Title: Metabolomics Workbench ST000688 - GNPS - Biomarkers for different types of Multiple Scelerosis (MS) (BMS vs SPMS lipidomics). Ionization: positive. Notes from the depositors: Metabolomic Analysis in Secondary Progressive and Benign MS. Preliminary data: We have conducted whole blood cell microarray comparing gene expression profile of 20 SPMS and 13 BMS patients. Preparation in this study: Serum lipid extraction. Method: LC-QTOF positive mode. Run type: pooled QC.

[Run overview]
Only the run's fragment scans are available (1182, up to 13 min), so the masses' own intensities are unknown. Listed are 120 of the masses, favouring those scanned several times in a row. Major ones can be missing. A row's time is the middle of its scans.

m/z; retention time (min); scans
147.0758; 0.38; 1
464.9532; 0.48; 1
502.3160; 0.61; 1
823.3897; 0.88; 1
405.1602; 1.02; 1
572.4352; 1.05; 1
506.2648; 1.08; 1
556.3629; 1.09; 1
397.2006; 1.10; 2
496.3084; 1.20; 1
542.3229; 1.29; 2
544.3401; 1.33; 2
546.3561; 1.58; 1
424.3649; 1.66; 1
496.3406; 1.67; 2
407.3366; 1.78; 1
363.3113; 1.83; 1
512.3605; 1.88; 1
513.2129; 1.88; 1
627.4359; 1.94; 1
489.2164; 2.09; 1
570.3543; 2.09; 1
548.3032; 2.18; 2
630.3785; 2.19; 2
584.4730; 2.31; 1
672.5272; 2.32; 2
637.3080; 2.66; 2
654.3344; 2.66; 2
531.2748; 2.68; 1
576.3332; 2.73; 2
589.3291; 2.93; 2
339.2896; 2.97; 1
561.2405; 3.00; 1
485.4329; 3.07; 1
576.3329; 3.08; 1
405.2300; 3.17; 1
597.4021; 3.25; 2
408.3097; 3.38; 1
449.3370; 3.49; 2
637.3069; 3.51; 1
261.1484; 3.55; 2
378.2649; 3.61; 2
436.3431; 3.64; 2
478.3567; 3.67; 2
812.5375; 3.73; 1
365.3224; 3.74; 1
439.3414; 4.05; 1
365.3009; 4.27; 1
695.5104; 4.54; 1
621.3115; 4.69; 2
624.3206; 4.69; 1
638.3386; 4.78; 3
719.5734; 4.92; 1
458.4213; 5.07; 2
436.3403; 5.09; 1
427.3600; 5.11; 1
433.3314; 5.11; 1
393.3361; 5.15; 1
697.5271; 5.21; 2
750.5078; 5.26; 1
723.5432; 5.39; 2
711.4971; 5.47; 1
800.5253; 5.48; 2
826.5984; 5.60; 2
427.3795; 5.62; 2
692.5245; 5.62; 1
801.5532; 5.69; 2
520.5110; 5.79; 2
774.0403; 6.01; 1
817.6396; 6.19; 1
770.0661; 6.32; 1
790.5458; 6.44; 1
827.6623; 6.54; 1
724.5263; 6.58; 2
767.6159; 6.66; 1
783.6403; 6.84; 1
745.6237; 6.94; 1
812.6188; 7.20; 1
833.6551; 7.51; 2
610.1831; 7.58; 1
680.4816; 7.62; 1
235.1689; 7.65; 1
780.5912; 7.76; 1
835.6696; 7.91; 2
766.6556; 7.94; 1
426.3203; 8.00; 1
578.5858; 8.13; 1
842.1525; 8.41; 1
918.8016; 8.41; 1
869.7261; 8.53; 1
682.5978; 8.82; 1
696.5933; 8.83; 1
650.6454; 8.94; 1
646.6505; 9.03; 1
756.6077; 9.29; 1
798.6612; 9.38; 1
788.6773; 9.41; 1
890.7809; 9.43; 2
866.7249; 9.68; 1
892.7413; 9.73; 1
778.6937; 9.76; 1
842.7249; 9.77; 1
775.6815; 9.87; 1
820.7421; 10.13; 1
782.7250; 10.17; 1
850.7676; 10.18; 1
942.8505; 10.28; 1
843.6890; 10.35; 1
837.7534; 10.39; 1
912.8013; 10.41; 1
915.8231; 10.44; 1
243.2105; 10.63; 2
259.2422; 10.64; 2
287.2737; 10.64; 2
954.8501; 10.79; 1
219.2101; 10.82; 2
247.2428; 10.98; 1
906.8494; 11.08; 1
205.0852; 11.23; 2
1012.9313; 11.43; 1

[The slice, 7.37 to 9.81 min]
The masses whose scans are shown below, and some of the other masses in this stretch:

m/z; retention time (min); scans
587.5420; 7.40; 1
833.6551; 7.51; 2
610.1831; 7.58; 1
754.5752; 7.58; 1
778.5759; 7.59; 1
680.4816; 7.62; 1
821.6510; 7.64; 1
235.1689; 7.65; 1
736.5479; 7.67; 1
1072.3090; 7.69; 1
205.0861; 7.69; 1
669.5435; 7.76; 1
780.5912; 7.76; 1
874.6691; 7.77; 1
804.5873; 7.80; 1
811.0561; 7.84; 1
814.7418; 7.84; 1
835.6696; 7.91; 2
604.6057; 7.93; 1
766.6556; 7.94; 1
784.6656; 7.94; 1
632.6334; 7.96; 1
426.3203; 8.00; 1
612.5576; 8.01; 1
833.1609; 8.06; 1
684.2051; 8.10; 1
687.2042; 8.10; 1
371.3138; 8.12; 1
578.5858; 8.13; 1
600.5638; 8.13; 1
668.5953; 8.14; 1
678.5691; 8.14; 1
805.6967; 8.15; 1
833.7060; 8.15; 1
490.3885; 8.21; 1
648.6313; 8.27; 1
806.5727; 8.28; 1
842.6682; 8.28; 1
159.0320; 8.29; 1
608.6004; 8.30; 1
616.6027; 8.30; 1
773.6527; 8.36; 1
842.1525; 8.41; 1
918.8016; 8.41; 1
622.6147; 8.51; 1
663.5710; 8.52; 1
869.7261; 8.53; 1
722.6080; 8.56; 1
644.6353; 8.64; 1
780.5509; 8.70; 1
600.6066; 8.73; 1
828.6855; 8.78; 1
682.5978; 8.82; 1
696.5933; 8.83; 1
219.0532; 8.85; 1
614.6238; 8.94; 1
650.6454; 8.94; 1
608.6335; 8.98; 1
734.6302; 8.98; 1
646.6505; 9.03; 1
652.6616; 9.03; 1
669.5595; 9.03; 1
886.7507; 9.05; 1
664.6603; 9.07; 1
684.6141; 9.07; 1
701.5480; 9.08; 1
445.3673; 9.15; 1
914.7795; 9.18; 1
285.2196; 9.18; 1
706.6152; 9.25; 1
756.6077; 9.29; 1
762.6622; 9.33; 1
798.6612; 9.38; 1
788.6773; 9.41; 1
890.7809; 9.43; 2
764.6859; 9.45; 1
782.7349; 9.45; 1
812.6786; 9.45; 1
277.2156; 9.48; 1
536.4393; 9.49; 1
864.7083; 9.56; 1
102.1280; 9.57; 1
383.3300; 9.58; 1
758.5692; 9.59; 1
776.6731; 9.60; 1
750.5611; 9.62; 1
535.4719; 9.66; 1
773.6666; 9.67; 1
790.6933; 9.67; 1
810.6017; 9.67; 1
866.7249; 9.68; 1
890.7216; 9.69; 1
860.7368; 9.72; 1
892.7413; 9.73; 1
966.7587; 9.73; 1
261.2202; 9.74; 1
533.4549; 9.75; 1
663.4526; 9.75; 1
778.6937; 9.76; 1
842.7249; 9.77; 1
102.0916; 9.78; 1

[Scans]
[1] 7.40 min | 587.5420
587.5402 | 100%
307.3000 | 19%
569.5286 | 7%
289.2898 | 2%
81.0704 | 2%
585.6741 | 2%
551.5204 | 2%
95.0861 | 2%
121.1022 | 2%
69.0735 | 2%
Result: Formula only (level 4): ion C39H71O3+; adduct uncertain.
Annotated peaks: 81.0704 = C6H9+ | 95.0861 = C7H11+ | 121.1022 = C9H13+ | 289.2898 = C21H37+ | 307.3000 = C21H39O+ | 551.5204 = C39H67O+ (2 H2O lost) | 569.5286 = C39H69O2+ (H2O lost) | 587.5402 = precursor

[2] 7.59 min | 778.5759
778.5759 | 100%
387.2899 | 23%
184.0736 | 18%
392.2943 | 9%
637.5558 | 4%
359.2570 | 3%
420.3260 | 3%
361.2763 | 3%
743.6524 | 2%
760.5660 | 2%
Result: Composition C45H81NO7P+; not identified further.
Annotated peaks: 184.0736 = C5H15NO4P+ | 359.2570 = C23H35O3+ | 361.2763 = C26H35N+• | 387.2899 = C25H39O3+ | 637.5558 = C43H73O3+ | 760.5660 = C45H79NO6P+ (H2O lost) | 778.5759 = precursor

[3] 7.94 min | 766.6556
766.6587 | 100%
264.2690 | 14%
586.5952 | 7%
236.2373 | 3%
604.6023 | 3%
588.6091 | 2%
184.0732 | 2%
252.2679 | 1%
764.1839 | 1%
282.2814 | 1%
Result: Composition C46H88NO7+; not identified further.
Annotated peaks: 236.2373 = C16H30N+ | 252.2679 = C17H34N+ | 264.2690 = C18H34N+ | 586.5952 = C40H76NO+ | 588.6091 = C40H78NO+ | 604.6023 = C40H78NO2+ | 766.6587 = precursor

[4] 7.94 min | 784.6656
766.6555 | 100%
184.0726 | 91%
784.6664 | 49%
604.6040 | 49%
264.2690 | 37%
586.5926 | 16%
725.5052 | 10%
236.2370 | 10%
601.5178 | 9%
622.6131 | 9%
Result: HexCer 18:1;O2/22:0, C46H89NO8, [M+H]+; hexosylceramide by its class-specific fragments.
Annotated peaks: 236.2370 = C16H30N+ | 264.2690 = C18H34N+ | 586.5926 = C40H76NO+ | 604.6040 = C40H78NO2+ | 622.6131 = C40H80NO3+ | 766.6555 = C46H88NO7+ (H2O lost) | 784.6664 = precursor

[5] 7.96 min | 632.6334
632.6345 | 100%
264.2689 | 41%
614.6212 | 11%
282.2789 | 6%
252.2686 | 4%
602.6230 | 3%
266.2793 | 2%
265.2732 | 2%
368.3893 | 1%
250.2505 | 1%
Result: ceramide; Cer 18:1;O2/24:0; C42H83NO3; [M+H-H2O]+.
Annotated peaks: 252.2686 = C17H34N+ | 264.2689 = C18H34N+ | 282.2789 = C18H36NO+ | 602.6230 = C41H80NO+ (CH2O lost) | 614.6212 = C42H80NO+ (H2O lost) | 632.6345 = precursor

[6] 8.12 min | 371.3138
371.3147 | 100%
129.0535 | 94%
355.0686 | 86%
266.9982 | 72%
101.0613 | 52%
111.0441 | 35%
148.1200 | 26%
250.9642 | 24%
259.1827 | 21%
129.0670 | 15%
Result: C22H43O4+; most likely C22H42O4 as [M+H]+. No structure assigned.

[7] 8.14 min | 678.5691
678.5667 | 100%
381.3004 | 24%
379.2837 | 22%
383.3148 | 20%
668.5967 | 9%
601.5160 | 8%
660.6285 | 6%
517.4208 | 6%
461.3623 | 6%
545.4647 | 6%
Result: Best ion formula, uncertain: C41H76NO6+.
Annotated peaks: 379.2837 = C23H39O4+ | 381.3004 = C23H41O4+ | 383.3148 = C23H43O4+ | 461.3623 = C29H49O4+ | 517.4208 = C33H57O4+ | 601.5160 = C39H69O4+ (C2H7NO2 lost) | 678.5667 = precursor

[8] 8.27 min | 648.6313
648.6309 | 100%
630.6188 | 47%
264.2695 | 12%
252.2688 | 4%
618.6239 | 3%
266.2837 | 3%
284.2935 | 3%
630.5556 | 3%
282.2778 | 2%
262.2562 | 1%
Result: Composition C42H82NO3+; not identified further. Likely class: Sphingolipids.
Annotated peaks: 252.2688 = C17H34N+ | 264.2695 = C18H34N+ | 266.2837 = C18H36N+ | 282.2778 = C18H36NO+ | 284.2935 = C18H38NO+ | 630.6188 = C42H80NO2+ (H2O lost) | 648.6309 = precursor

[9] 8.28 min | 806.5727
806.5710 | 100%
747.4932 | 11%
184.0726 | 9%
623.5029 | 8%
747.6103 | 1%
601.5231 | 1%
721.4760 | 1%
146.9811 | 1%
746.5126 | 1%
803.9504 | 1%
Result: Likely the lipid PC 36:3 (C44H82NO8P, [M+Na]+).
Annotated peaks: 146.9811 = C2H5NaO4P+ | 721.4760 = C39H71NaO8P+ (C5H11N lost) | 746.5126 = C41H74NNaO7P+ (C3H8O lost) | 747.4932 = C41H73NaO8P+ (C3H9N lost) | 806.5710 = precursor

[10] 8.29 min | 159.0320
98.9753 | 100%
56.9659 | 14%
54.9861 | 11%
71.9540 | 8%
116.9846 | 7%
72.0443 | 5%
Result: Likely inorganic or metal-containing ion.

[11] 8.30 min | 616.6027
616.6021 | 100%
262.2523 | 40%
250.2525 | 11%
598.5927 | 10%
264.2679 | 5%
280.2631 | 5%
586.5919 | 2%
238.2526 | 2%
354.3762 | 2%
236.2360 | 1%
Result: Composition C41H78NO2+; not identified further.
Annotated peaks: 238.2526 = C16H32N+ | 250.2525 = C17H32N+ | 262.2523 = C18H32N+ | 264.2679 = C18H34N+ | 280.2631 = C18H34NO+ | 586.5919 = C40H76NO+ (CH2O lost) | 598.5927 = C41H76NO+ (H2O lost) | 616.6021 = precursor

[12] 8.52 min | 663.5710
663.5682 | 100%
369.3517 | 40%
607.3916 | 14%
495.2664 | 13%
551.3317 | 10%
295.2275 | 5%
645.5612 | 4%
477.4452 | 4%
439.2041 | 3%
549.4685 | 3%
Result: C45H75O3+; most likely C45H74O3 as [M+H]+. No structure assigned. Likely class: Steroids and steroid derivatives.
Annotated peaks: 295.2275 = C18H31O3+ | 369.3517 = C27H45+ | 477.4452 = C35H57+ | 549.4685 = C38H61O2+ | 645.5612 = C45H73O2+ (H2O lost) | 663.5682 = precursor

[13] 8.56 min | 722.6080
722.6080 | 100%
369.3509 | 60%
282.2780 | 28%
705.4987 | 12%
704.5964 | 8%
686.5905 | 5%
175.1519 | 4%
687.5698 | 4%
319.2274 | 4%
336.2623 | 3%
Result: Composition C47H80NO4+; not identified further. Likely class: Steroids and steroid derivatives.
Annotated peaks: 282.2780 = C18H36NO+ | 319.2274 = C20H31O3+ | 369.3509 = C27H45+ | 686.5905 = C47H76NO2+ (2 H2O lost) | 687.5698 = C47H75O3+ (H2O + NH3 lost) | 704.5964 = C47H78NO3+ (H2O lost) | 722.6080 = precursor

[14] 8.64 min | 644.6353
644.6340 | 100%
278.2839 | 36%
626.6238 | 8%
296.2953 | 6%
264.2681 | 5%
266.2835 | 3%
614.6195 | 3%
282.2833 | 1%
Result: Composition C43H82NO2+; not identified further.
Annotated peaks: 264.2681 = C18H34N+ | 266.2835 = C18H36N+ | 278.2839 = C19H36N+ | 296.2953 = C19H38NO+ | 614.6195 = C42H80NO+ (CH2O lost) | 626.6238 = C43H80NO+ (H2O lost) | 644.6340 = precursor

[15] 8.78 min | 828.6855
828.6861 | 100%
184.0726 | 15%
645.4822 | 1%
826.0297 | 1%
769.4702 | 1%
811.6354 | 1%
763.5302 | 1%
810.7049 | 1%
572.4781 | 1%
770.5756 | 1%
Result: ether phosphatidylcholine; PC O-40:2; C48H94NO7P; [M+H]+.
Annotated peaks: 184.0726 = C5H15NO4P+ | 645.4822 = C36H70O7P+ | 828.6861 = precursor

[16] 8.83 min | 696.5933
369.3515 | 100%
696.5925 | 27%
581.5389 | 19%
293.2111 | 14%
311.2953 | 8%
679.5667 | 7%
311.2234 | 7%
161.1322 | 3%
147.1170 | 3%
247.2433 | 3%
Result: C45H78NO4+; most likely C45H74O4 as [M+NH4]+. No structure assigned.
Annotated peaks: 293.2111 = C18H29O3+ | 311.2953 = C20H39O2+ | 369.3515 = C27H45+ | 679.5667 = C45H75O4+ (NH3 lost) | 696.5925 = precursor

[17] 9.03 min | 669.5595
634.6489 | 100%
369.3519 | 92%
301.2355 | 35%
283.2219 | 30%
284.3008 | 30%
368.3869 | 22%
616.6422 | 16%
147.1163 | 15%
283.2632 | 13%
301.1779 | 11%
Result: Best ion formula, uncertain: C47H73O2+. This scan alone may not settle the call.

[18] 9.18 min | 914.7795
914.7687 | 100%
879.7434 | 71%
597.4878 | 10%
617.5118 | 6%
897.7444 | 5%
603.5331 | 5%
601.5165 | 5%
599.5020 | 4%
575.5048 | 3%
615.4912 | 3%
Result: C57H104NO7+; most likely C57H100O7 as [M+NH4]+. No structure assigned.
Annotated peaks: 575.5048 = C37H67O4+ | 597.4878 = C39H65O4+ | 599.5020 = C39H67O4+ | 601.5165 = C39H69O4+ | 603.5331 = C39H71O4+ | 617.5118 = C39H69O5+ | 879.7434 = C57H99O6+ (H2O + NH3 lost) | 914.7687 = precursor

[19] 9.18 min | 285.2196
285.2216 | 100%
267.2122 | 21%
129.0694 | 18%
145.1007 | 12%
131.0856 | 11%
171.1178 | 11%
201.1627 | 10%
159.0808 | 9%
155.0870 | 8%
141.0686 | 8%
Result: Composition C20H29O+; not identified further.
Annotated peaks: 129.0694 = C10H9+ | 131.0856 = C10H11+ | 141.0686 = C11H9+ | 145.1007 = C11H13+ | 159.0808 = C11H11O+ | 171.1178 = C13H15+ | 201.1627 = C15H21+ (C5H8O lost) | 267.2122 = C20H27+ (H2O lost) | 285.2216 = precursor

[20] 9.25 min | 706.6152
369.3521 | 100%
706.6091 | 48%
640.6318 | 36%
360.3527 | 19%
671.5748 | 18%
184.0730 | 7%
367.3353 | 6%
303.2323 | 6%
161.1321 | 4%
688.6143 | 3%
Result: [M+NH4]+ of CE 20:4;O, C47H76O3.
Annotated peaks: 303.2323 = C20H31O2+ | 367.3353 = C27H43+ | 369.3521 = C27H45+ | 671.5748 = C47H75O2+ (H2O + NH3 lost) | 706.6091 = precursor

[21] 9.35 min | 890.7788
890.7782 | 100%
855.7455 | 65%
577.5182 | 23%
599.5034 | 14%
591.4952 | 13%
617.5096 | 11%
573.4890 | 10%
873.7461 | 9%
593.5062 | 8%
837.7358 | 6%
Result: C55H104NO7+; most likely C55H100O7 as [M+NH4]+. No structure assigned.
Annotated peaks: 573.4890 = C37H65O4+ | 577.5182 = C37H69O4+ | 591.4952 = C37H67O5+ | 617.5096 = C39H69O5+ | 837.7358 = C55H97O5+ (2 H2O + NH3 lost) | 855.7455 = C55H99O6+ (H2O + NH3 lost) | 890.7782 = precursor

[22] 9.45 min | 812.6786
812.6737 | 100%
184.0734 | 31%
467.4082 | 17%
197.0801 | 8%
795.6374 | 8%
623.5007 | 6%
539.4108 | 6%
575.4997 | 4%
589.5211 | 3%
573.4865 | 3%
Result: Formula only (level 4): ion C51H90NO6+; adduct uncertain.
Annotated peaks: 197.0801 = C10H13O4+ | 467.4082 = C29H55O4+ | 539.4108 = C35H55O4+ | 573.4865 = C37H65O4+ | 575.4997 = C37H67O4+ | 623.5007 = C41H67O4+ | 812.6737 = precursor

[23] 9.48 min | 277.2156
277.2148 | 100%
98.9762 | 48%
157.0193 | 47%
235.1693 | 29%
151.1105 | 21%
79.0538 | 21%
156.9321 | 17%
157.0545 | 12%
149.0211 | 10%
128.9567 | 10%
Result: Composition C18H29O2+; not identified further. This scan alone may not settle the call.

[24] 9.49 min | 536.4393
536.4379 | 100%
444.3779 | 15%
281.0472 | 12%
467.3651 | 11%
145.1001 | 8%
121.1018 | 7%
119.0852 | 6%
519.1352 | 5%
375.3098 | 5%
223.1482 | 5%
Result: By mass alone: 121.1018 C9H13+, 119.0852 C9H11+.

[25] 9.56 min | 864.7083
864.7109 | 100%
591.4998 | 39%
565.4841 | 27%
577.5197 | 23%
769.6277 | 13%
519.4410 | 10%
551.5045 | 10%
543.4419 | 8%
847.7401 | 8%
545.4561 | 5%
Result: Best ion formula, uncertain: C55H94NO6+.
Annotated peaks: 519.4410 = C33H59O4+ | 543.4419 = C35H59O4+ | 545.4561 = C35H61O4+ | 551.5045 = C35H67O4+ | 565.4841 = C35H65O5+ | 577.5197 = C37H69O4+ | 591.4998 = C37H67O5+ | 769.6277 = C49H85O6+ (C6H9N lost) | 864.7109 = precursor

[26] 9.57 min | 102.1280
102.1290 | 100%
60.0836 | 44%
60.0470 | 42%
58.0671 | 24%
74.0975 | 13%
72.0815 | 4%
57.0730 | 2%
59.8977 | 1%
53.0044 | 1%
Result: Best ion formula, uncertain: C6H16N+.

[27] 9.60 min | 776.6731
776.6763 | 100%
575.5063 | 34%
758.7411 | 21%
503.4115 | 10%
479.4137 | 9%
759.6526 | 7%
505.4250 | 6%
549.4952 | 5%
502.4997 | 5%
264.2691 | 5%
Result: C48H90NO6+; most likely C48H86O6 as [M+NH4]+. No structure assigned.
Annotated peaks: 264.2691 = C18H34N+ | 502.4997 = C34H64NO+ | 503.4115 = C32H55O4+ | 505.4250 = C32H57O4+ | 575.5063 = C37H67O4+ | 759.6526 = C48H87O6+ (NH3 lost) | 776.6763 = precursor

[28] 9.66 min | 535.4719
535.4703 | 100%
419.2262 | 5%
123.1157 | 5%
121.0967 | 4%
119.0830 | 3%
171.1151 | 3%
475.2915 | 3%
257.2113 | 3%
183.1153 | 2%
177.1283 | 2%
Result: By mass alone: 121.0967 C4H13N2O2+.

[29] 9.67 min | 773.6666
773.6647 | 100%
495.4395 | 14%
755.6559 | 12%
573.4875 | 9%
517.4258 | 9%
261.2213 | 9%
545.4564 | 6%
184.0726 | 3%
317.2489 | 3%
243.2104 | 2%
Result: C49H89O6+; most likely C49H88O6 as [M+H]+. No structure assigned. Likely class: Glycerolipids.
Annotated peaks: 243.2104 = C18H27+ | 261.2213 = C18H29O+ | 317.2489 = C21H33O2+ | 495.4395 = C31H59O4+ | 517.4258 = C33H57O4+ | 545.4564 = C35H61O4+ | 573.4875 = C37H65O4+ | 755.6559 = C49H87O5+ (H2O lost) | 773.6647 = precursor

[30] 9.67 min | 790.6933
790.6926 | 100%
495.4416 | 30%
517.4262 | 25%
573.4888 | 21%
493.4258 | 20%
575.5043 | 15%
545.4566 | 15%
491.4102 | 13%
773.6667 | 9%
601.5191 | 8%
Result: Elutes with scan 29, and the two masses fit one molecule, C49H88O6, as [M+H]+ there and [M+NH4]+ here. triacylglycerol; TG 46:3; C49H88O6; [M+NH4]+.
Annotated peaks: 491.4102 = C31H55O4+ | 493.4258 = C31H57O4+ | 495.4416 = C31H59O4+ | 517.4262 = C33H57O4+ | 545.4566 = C35H61O4+ | 573.4888 = C37H65O4+ | 575.5043 = C37H67O4+ | 601.5191 = C39H69O4+ | 773.6667 = C49H89O6+ (NH3 lost) | 790.6926 = precursor

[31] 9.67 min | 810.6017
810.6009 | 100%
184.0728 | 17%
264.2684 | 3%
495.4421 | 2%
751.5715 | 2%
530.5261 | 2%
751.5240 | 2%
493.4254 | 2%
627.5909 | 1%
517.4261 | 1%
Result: Likely the lipid PC 38:4 (C46H84NO8P, [M+H]+).
Annotated peaks: 184.0728 = C5H15NO4P+ | 264.2684 = C18H34N+ | 493.4254 = C31H57O4+ | 495.4421 = C31H59O4+ | 517.4261 = C33H57O4+ | 530.5261 = C36H68NO+ | 627.5909 = C39H79O5+ | 751.5240 = C43H76O8P+ (C3H9N lost) | 810.6009 = precursor

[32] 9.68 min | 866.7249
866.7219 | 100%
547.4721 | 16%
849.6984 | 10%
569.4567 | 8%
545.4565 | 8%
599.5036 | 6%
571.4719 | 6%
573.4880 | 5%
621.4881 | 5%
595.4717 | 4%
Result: Composition C55H96NO6+; not identified further. Likely class: Glycerolipids.
Annotated peaks: 545.4565 = C35H61O4+ | 547.4721 = C35H63O4+ | 569.4567 = C37H61O4+ | 571.4719 = C37H63O4+ | 573.4880 = C37H65O4+ | 595.4717 = C39H63O4+ | 599.5036 = C39H67O4+ | 621.4881 = C41H65O4+ | 849.6984 = C55H93O6+ (NH3 lost) | 866.7219 = precursor

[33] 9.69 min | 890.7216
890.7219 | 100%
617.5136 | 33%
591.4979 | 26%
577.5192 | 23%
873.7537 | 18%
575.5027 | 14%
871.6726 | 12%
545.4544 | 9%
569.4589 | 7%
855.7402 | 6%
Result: Composition C57H96NO6+; not identified further.
Annotated peaks: 545.4544 = C35H61O4+ | 575.5027 = C37H67O4+ | 577.5192 = C37H69O4+ | 591.4979 = C37H67O5+ | 617.5136 = C39H69O5+ | 890.7219 = precursor

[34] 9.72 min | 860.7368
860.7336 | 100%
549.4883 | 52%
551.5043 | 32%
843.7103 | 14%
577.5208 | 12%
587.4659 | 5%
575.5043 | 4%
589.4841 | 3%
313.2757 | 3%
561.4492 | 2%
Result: C53H98NO7+; most likely C53H94O7 as [M+NH4]+. No structure assigned.
Annotated peaks: 549.4883 = C35H65O4+ | 551.5043 = C35H67O4+ | 561.4492 = C35H61O5+ | 575.5043 = C37H67O4+ | 577.5208 = C37H69O4+ | 587.4659 = C37H63O5+ | 589.4841 = C37H65O5+ | 843.7103 = C53H95O7+ (NH3 lost) | 860.7336 = precursor

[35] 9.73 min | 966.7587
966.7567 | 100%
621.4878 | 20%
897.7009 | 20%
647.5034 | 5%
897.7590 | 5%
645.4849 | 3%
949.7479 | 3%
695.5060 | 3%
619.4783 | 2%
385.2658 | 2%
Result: Best ion formula, uncertain: C63H100NO6+.
Annotated peaks: 621.4878 = C41H65O4+ | 645.4849 = C43H65O4+ | 647.5034 = C43H67O4+ | 695.5060 = C47H67O4+ | 897.7009 = C59H93O6+ (C4H7N lost) | 897.7590 = C60H99NO4+• | 949.7479 = C63H99NO5+• | 966.7567 = precursor

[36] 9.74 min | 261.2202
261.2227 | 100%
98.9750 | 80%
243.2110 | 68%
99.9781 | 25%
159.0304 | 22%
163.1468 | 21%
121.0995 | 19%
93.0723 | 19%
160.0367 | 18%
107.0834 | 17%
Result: No confident match or formula.

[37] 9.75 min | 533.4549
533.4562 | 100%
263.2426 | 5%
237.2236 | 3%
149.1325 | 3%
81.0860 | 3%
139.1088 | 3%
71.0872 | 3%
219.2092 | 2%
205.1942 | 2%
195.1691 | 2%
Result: By mass alone: 149.1325 C11H17+.

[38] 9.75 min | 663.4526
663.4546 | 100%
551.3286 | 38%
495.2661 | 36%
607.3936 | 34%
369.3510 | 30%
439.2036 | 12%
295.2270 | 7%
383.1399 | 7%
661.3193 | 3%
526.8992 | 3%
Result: Likely Tris(2,4-di-tert-butylphenyl)phosphate, CC(C)(C)c1ccc(OP(=O)(Oc2ccc(C(C)(C)C)cc2C(C)(C)C)Oc2ccc(C(C)(C)C)cc2C(C)(C)C)c(C(C)(C)C)c1 or a close isomer (C42H63O4P, [M+H]+). Likely class: Organic phosphoric acids and derivatives.
Annotated peaks: 369.3510 = C27H45+ | 383.1399 = C22H24O4P+ | 439.2036 = C26H32O4P+ | 495.2661 = C30H40O4P+ | 551.3286 = C34H48O4P+ | 607.3936 = C38H56O4P+ (C4H8 lost) | 663.4546 = precursor
Chance of each structure for C42H63O4P [M+H]+: 0.45 Tris(2,4-di-tert-butylphenyl)phosphate, CC(C)(C)c1ccc(OP(=O)(Oc2ccc(C(C)(C)C)cc2C(C)(C)C)Oc2ccc(C(C)(C)C)cc2C(C)(C)C)c(C(C)(C)C)c1 | 0.55 not listed

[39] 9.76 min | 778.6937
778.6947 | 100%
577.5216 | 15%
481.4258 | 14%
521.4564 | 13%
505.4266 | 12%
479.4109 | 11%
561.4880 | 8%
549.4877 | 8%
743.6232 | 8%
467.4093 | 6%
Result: Composition C48H92NO6+; not identified further.
Annotated peaks: 467.4093 = C29H55O4+ | 479.4109 = C30H55O4+ | 481.4258 = C30H57O4+ | 505.4266 = C32H57O4+ | 521.4564 = C33H61O4+ | 549.4877 = C35H65O4+ | 561.4880 = C36H65O4+ | 577.5216 = C37H69O4+ | 778.6947 = precursor

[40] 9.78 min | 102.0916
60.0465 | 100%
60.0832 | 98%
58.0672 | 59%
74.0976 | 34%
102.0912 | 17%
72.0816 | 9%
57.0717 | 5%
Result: Best ion formula, uncertain: C5H12NO+.

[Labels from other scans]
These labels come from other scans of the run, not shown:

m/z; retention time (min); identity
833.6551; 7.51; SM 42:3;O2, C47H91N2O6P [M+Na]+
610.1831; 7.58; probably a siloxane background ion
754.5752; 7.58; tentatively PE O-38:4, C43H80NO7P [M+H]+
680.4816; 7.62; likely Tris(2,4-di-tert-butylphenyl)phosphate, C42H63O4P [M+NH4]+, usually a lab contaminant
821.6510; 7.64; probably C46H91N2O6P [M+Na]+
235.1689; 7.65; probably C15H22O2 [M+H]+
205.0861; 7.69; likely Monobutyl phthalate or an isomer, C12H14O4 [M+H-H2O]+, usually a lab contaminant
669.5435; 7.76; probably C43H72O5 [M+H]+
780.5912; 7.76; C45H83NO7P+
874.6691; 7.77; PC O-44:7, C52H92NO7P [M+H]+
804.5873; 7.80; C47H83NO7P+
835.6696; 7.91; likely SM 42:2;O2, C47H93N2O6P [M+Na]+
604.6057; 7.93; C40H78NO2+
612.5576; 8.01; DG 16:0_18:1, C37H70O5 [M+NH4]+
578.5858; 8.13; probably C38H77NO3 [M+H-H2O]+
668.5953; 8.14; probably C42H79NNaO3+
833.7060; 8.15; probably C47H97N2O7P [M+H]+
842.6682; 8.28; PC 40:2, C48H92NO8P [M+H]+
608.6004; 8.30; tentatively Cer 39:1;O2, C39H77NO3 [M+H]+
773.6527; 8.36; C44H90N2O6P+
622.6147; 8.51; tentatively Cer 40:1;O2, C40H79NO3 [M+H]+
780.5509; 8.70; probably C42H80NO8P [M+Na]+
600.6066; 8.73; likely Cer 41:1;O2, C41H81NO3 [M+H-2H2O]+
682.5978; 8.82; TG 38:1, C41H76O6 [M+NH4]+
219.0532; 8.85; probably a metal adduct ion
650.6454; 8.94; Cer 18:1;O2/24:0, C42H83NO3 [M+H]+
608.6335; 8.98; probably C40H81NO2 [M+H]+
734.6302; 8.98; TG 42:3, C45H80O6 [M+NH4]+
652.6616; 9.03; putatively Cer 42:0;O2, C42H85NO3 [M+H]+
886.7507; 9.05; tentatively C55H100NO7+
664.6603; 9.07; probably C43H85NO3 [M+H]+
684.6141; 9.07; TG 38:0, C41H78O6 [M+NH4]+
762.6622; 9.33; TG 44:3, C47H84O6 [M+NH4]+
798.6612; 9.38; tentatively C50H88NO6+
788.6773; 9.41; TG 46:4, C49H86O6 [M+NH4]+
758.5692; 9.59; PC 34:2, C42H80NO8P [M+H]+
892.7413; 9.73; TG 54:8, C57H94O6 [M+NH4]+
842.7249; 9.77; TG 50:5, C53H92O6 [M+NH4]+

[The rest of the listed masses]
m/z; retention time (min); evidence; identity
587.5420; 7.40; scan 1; C39H71O3+
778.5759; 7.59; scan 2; C45H81NO7P+
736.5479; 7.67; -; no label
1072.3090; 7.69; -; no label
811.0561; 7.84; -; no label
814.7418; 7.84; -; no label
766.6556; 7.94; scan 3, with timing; probably [M+H-H2O]+ of the molecule that gives 784.6656 (HexCer 18:1;O2/22:0)
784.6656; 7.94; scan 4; HexCer 18:1;O2/22:0, C46H89NO8 [M+H]+
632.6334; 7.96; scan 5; Cer 18:1;O2/24:0, C42H83NO3 [M+H-H2O]+
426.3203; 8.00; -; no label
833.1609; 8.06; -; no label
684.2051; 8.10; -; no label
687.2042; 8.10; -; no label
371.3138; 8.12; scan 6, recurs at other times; probably C22H42O4 [M+H]+ (perhaps background, or a peak's tail)
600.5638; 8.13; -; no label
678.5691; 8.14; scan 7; tentatively C41H76NO6+
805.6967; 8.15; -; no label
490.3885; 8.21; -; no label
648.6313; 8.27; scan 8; C42H82NO3+
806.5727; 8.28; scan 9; likely PC 36:3, C44H82NO8P [M+Na]+
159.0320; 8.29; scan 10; probably an inorganic or metal-containing ion
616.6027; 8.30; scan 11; C41H78NO2+
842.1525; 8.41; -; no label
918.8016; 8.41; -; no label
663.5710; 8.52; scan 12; probably C45H74O3 [M+H]+
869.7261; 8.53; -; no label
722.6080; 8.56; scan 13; C47H80NO4+
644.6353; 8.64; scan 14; C43H82NO2+
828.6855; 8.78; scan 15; PC O-40:2, C48H94NO7P [M+H]+
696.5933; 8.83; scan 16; probably C45H74O4 [M+NH4]+
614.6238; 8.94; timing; probably [M+H-2H2O]+ of the molecule that gives 650.6454 (Cer 18:1;O2/24:0)
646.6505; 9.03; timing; probably [M+H-H2O]+ of the molecule that gives 664.6603 (C43H85NO3)
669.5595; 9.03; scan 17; tentatively C47H73O2+
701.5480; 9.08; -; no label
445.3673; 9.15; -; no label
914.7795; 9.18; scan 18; probably C57H100O7 [M+NH4]+
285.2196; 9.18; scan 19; C20H29O+
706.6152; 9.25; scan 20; CE 20:4;O, C47H76O3 [M+NH4]+
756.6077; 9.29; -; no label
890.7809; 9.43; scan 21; probably C55H100O7 [M+NH4]+
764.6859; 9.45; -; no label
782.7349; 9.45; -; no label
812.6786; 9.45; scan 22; C51H90NO6+
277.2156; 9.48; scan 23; probably C18H29O2+
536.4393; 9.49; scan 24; no label
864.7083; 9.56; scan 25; tentatively C55H94NO6+
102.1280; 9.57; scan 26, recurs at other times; tentatively C6H16N+ (perhaps background, or a peak's tail)
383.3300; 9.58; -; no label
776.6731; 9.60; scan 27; probably C48H86O6 [M+NH4]+
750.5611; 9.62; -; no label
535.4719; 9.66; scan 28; no label
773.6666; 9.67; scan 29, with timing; probably [M+H]+ of the molecule that gives 790.6933 (TG 46:3)
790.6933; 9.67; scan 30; TG 46:3, C49H88O6 [M+NH4]+
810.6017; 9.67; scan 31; likely PC 38:4, C46H84NO8P [M+H]+
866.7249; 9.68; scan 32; C55H96NO6+
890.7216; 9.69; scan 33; C57H96NO6+
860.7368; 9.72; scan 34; probably C53H94O7 [M+NH4]+
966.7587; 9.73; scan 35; tentatively C63H100NO6+
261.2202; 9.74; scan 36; no label
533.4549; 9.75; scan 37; no label
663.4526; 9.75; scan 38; likely Tris(2,4-di-tert-butylphenyl)phosphate or an isomer, C42H63O4P [M+H]+, usually a lab contaminant
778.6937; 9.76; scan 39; C48H92NO6+
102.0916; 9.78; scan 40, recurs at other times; tentatively C5H12NO+ (perhaps background, or a peak's tail)

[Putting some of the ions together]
- At 7.94 min, 2 masses probably come from one molecule, HexCer 18:1;O2/22:0 (C46H89NO8): 784.6656 [M+H]+ and 766.6556 [M+H-H2O]+.
- At 8.94 min, 2 masses probably come from one molecule, Cer 18:1;O2/24:0 (C42H83NO3): 650.6454 [M+H]+ and 614.6238 [M+H-2H2O]+.
- At 9.07 min, 2 masses probably come from one molecule, C43H85NO3: 664.6603 [M+H]+ and 646.6505 [M+H-H2O]+.
- At 9.67 min, 2 masses probably come from one molecule, TG 46:3 (C49H88O6): 790.6933 [M+NH4]+ and 773.6666 [M+H]+.